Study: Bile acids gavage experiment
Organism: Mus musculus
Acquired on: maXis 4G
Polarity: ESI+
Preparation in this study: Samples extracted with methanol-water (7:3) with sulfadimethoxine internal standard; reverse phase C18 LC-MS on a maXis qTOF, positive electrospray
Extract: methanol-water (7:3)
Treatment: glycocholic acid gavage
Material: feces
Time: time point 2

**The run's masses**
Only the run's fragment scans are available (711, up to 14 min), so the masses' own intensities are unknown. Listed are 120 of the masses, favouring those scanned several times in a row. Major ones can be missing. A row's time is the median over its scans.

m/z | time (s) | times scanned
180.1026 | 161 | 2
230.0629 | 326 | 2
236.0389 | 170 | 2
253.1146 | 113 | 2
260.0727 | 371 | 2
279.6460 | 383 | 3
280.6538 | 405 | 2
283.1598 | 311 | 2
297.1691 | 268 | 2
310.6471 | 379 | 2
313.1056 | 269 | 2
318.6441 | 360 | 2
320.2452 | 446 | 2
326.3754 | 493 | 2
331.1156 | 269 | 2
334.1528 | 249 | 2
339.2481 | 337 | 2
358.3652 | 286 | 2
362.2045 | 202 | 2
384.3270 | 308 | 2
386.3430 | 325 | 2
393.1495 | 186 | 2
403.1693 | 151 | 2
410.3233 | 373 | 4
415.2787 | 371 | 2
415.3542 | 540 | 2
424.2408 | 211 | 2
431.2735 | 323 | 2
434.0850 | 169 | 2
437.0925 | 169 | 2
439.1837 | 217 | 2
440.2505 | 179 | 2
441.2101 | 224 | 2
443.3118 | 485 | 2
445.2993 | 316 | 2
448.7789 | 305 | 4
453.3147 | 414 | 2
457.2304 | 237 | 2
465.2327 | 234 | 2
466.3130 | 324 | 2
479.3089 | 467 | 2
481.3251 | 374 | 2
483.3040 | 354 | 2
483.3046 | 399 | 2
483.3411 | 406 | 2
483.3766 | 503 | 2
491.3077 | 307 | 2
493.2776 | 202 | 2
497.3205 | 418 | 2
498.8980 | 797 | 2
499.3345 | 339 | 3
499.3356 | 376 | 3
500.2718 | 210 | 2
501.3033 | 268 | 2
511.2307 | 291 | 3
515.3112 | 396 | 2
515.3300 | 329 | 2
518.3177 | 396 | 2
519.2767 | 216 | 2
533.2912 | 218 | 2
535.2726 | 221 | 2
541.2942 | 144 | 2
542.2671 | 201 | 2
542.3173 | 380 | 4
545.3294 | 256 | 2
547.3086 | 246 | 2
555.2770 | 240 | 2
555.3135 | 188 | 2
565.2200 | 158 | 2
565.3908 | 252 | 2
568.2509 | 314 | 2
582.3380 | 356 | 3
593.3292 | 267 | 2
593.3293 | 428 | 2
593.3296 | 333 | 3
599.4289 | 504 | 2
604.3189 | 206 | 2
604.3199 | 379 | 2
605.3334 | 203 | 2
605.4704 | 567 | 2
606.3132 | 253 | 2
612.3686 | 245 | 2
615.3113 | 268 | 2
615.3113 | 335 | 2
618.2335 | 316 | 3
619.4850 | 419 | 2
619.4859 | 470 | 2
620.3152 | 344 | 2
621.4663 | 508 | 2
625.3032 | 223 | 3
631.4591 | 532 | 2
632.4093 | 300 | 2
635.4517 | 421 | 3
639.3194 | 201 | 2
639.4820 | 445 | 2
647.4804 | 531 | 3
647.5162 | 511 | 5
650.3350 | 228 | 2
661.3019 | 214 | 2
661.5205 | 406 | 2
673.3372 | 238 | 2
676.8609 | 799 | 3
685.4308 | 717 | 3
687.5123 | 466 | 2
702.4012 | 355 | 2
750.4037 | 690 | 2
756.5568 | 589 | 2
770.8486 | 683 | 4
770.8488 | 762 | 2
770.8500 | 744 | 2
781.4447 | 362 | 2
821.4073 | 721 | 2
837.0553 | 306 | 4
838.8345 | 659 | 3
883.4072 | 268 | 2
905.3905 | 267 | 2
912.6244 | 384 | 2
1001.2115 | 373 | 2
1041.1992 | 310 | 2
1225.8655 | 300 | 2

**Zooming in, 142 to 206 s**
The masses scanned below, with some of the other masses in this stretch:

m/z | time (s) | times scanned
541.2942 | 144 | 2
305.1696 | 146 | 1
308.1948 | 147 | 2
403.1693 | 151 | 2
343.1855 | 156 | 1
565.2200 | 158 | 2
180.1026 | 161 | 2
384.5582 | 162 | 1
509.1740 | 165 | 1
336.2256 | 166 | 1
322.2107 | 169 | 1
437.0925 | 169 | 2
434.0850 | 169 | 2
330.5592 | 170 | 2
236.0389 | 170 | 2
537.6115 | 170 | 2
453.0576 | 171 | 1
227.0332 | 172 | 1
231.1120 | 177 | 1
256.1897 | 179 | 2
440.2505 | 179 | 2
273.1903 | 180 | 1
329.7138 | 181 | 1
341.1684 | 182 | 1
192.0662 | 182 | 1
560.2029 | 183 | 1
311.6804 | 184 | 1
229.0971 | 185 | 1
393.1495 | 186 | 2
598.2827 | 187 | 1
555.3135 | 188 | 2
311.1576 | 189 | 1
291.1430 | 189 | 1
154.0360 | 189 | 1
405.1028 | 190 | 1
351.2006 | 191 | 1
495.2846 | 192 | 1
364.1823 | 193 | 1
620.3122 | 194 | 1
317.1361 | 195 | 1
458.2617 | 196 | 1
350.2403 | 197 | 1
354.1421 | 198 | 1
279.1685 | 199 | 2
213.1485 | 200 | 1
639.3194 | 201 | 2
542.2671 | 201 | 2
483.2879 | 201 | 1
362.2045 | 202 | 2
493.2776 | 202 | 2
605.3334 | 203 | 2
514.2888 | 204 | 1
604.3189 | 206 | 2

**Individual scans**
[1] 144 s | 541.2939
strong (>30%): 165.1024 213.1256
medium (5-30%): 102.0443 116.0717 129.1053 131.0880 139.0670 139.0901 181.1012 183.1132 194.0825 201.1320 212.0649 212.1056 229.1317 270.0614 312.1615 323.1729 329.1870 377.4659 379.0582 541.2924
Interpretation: Low-mass fragments fit 116.0717 C5H10NO2+.

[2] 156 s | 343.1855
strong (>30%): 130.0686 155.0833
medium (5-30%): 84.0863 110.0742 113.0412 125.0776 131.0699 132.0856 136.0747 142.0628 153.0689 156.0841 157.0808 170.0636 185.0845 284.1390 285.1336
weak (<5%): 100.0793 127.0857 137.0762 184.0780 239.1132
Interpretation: Composition C17H23N6O2+; not identified further. This scan alone may not settle the call. Much of the strong signal is not assigned to this ion.

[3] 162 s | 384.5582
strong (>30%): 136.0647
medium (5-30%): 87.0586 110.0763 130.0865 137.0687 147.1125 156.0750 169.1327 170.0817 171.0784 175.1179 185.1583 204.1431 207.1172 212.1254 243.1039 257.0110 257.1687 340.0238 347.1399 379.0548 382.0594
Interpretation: Low-mass fragments fit 147.1125 C6H15N2O2+.

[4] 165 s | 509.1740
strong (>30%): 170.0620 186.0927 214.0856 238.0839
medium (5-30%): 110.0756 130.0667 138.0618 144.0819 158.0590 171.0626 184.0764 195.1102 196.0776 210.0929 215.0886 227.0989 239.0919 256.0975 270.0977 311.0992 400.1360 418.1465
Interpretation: Low-mass fragments fit 144.0819 C10H10N+.

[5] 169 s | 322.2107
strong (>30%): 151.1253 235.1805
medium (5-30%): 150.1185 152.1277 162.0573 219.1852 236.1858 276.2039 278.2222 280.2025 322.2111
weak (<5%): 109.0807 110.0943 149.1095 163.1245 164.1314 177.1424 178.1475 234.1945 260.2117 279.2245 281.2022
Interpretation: Precursor loses C2H2O to 280.2025, CO2 to 278.2222.

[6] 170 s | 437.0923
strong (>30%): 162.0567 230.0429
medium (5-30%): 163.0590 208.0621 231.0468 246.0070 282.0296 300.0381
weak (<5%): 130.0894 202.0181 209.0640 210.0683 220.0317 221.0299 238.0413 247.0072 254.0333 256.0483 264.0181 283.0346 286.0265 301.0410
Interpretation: Ion formula probably C20H18N2NaO8+.
Fragment ions: 230.0429 = C10H9NNaO4+ | 208.0621 = C10H10NO4+

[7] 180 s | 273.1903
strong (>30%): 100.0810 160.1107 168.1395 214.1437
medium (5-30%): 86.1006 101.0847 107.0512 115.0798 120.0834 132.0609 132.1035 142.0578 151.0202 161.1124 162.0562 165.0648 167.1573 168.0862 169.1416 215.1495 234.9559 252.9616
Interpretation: No confident match or formula.

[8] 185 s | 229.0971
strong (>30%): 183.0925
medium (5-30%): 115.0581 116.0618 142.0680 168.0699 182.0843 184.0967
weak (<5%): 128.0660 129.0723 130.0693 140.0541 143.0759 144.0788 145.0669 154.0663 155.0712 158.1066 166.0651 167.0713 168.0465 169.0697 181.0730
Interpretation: C13H13N2O2+; most likely C13H12N2O2 as [M+H]+. No structure assigned. This scan alone may not settle the call.
Ranked candidates for C13H12N2O2 [M+H]+: CC1=NC(C(=O)O)Cc2c1[nH]c1ccccc21 (0.32) | CC1=NCC(C(=O)O)c2c1[nH]c1ccccc21 (0.04) | something else (0.64)
Fragment ions: 183.0925 = C12H11N2+ loss of CH2O2

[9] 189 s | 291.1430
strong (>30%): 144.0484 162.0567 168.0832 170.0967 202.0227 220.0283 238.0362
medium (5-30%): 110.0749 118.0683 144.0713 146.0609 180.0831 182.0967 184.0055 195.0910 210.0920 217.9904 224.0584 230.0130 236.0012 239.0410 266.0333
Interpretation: Likely calcium adduct ion: CaC8H26N3O4Na+.

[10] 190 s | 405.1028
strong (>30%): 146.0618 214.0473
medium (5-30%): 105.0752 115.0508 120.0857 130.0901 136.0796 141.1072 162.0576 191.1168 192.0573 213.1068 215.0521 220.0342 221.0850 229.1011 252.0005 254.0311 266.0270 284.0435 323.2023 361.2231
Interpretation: [2M+Na]+ of C10H9NO3, probably (2-oxo-2,3-dihydro-1H-indol-3-yl)acetic acid, O=C(O)CC1C(O)=Nc2ccccc21. Likely class: Indoles and derivatives. Another ion of the same compound would help confirm this.
Fragment ions: 229.1011 = C18H13+ | 214.0473 = C10H9NNaO3+

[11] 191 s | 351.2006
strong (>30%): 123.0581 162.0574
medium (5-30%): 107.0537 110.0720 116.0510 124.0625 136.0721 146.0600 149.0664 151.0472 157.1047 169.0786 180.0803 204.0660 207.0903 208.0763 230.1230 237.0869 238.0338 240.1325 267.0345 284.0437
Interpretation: Ion formula probably C17H27N4O4+. Much of the strong signal is not assigned to this ion.

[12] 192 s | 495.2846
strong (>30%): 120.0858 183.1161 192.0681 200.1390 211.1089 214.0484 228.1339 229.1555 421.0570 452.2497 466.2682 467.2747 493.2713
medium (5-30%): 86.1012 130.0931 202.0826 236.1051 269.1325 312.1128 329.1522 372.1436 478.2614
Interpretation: Precursor loses NH3 to 478.2614.

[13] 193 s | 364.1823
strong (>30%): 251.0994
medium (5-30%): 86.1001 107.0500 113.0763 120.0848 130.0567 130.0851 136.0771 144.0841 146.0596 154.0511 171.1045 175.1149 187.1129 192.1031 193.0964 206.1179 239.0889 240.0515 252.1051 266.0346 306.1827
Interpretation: Low-mass fragments fit 136.0771 C8H10NO+, 107.0500 C7H7O+.

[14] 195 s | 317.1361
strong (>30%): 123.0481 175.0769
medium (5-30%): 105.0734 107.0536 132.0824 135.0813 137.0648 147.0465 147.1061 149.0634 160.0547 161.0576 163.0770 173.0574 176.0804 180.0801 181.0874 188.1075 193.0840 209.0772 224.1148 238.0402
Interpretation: Composition C18H21O5+; not identified further. This scan alone may not settle the call. Much of the strong signal is not assigned to this ion.

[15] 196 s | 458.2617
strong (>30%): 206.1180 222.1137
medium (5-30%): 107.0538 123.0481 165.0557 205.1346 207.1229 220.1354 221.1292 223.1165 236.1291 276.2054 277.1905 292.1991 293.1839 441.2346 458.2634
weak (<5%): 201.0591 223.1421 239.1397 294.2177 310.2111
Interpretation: C25H36N3O5+; most likely C25H35N3O5 as [M+H]+. No structure assigned. Likely class: Phenols.
Fragment ions: 458.2634 = C25H36N3O5+ precursor | 310.2111 = C16H28N3O3+ | 277.1905 = C16H25N2O2+ | 239.1397 = C12H19N2O3+ | 236.1291 = C13H18NO3+ | 222.1137 = C12H16NO3+ | 221.1292 = C12H17N2O2+ | 206.1180 = C12H16NO2+ | 205.1346 = C12H17N2O+ | 165.0557 = C9H9O3+

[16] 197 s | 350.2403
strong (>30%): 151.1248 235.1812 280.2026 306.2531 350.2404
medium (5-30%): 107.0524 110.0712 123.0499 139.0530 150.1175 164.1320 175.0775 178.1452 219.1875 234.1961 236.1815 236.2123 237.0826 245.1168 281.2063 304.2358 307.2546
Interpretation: Precursor loses CO2 to 306.2531, CH2O2 to 304.2358.

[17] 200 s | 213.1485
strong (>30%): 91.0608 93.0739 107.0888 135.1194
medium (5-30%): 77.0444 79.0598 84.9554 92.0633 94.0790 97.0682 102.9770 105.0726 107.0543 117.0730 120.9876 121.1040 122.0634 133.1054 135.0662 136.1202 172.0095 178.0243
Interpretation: Composition C12H21O3+; not identified further. This scan alone may not settle the call. Much of the strong signal is not assigned to this ion.

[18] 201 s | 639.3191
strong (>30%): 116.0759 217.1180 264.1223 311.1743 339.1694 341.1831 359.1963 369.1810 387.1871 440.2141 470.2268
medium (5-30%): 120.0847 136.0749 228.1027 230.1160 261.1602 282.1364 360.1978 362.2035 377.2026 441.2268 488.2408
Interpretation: C30H47N4O11+; most likely C30H46N4O11 as [M+H]+. No structure assigned.
Ranked candidates for C30H46N4O11 [M+H]+: CC(C)CC(NC(=O)C(Cc1ccccc1)NCC(=O)C(O)C(O)C(O)CO)C(=O)NC(C(=O)N1CCCC1C(=O)O)C(C)O (in silico) (0.15) | something else (0.85)
Fragment ions: 488.2408 = C25H34N3O7+ | 470.2268 = C22H34N2O9+• | 440.2141 = C18H34NO11+ | 377.2026 = C15H29N4O7+ | 369.1810 = C21H25N2O4+ | 359.1963 = C20H27N2O4+ | 282.1364 = C17H18N2O2+• | 261.1602 = C15H21N2O2+ | 228.1027 = C14H14NO2+ | 217.1180 = C9H17N2O4+

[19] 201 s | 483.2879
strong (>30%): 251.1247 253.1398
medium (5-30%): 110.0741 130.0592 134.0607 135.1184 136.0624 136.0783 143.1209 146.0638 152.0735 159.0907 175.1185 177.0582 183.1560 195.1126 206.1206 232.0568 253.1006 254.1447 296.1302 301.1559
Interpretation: Ion formula probably C24H44NaO8+. This scan alone may not settle the call. Much of the strong signal is not assigned to this ion.

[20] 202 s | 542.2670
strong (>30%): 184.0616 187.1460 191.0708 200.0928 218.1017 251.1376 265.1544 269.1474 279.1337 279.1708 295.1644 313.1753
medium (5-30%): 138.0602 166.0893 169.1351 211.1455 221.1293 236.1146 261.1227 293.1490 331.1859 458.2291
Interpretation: C25H40N3O10+; most likely C25H39N3O10 as [M+H]+. No structure assigned. Likely class: Carboxylic acids and derivatives.
Ranked candidates for C25H39N3O10 [M+H]+: CC(C)CC(NC(=O)C(NCC(=O)C(O)C(O)C(O)CO)C(C)O)C(=O)NC(Cc1ccccc1)C(=O)O (in silico) (0.18) | CCC(C)C(NC(=O)C(NCC(=O)C(O)C(O)C(O)CO)C(C)O)C(=O)NC(Cc1ccccc1)C(=O)O (in silico) (0.03) | something else (0.79)
Fragment ions: 458.2291 = C24H32N3O6+ | 331.1859 = C15H27N2O6+ | 313.1753 = C15H25N2O5+ | 295.1644 = C15H23N2O4+ | 293.1490 = C15H21N2O4+ | 279.1708 = C15H23N2O3+ | 279.1337 = C14H19N2O4+ | 265.1544 = C14H21N2O3+ | 261.1227 = C14H17N2O3+ | 251.1376 = C13H19N2O3+ | 236.1146 = C9H18NO6+ | 221.1293 = C12H17N2O2+ | 218.1017 = C9H16NO5+ | 211.1455 = C11H19N2O2+ | 200.0928 = C9H14NO4+ | 191.0708 = C11H11O3+ | 184.0616 = C8H10NO4+ | 169.1351 = C9H17N2O+

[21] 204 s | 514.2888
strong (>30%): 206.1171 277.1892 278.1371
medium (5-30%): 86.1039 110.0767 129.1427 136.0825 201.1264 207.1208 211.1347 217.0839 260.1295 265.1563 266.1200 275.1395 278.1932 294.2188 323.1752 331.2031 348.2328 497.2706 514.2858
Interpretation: Ion formula probably C28H40N3O6+.
Fragment ions: 514.2858 = C28H40N3O6+ precursor | 348.2328 = C24H30NO+ | 331.2031 = C19H27N2O3+ | 323.1752 = C20H23N2O2+ | 294.2188 = C16H28N3O2+ | 275.1395 = C15H19N2O3+ | 266.1200 = C17H16NO2+ | 265.1563 = C14H21N2O3+ | 260.1295 = C15H18NO3+ | 217.0839 = C8H13N2O5+ | 211.1347 = C12H19O3+ | 206.1171 = C12H16NO2+

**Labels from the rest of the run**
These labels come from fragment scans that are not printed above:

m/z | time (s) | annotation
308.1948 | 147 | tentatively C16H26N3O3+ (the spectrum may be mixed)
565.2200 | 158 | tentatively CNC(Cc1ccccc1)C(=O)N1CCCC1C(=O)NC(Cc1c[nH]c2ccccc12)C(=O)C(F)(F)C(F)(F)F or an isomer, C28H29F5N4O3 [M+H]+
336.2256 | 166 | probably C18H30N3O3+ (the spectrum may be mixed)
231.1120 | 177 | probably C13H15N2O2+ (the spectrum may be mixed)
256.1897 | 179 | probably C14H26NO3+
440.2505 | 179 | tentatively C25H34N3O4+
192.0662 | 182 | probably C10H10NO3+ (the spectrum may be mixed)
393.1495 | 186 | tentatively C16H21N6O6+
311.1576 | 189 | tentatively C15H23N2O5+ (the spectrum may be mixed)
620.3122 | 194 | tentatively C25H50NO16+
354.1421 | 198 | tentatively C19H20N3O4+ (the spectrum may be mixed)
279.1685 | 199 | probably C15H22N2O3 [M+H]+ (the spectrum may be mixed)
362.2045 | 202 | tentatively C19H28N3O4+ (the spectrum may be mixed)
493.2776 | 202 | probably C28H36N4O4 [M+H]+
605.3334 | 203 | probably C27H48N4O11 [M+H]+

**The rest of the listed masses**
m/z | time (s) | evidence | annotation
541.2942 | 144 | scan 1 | not assigned
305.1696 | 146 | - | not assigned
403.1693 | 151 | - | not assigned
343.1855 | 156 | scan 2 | probably C17H23N6O2+ (the spectrum may be mixed)
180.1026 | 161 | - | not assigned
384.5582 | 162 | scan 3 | not assigned
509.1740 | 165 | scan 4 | not assigned
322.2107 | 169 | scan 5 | not assigned
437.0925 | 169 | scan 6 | tentatively C20H18N2NaO8+
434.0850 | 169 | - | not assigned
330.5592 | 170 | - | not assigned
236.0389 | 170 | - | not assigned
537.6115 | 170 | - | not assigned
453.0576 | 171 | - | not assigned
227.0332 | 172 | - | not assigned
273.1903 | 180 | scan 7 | not assigned
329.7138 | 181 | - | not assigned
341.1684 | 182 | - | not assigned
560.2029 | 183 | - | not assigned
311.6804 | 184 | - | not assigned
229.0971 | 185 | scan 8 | probably C13H12N2O2 [M+H]+
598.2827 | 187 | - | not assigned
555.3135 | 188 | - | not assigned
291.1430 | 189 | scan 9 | probably a calcium adduct ion
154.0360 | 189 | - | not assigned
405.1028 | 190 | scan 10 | likely (2-oxo-2,3-dihydro-1H-indol-3-yl)acetic acid, C10H9NO3 [2M+Na]+
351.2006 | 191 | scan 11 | tentatively C17H27N4O4+ (the spectrum may be mixed)
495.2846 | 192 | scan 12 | not assigned
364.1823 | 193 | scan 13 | not assigned
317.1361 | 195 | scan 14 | probably C18H21O5+ (the spectrum may be mixed)
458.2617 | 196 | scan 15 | probably C25H35N3O5 [M+H]+
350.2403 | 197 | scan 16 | not assigned
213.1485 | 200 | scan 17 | probably C12H21O3+ (the spectrum may be mixed)
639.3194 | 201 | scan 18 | probably C30H46N4O11 [M+H]+
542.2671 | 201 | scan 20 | probably C25H39N3O10 [M+H]+
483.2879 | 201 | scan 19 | tentatively C24H44NaO8+ (the spectrum may be mixed)
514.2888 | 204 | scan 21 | tentatively C28H40N3O6+
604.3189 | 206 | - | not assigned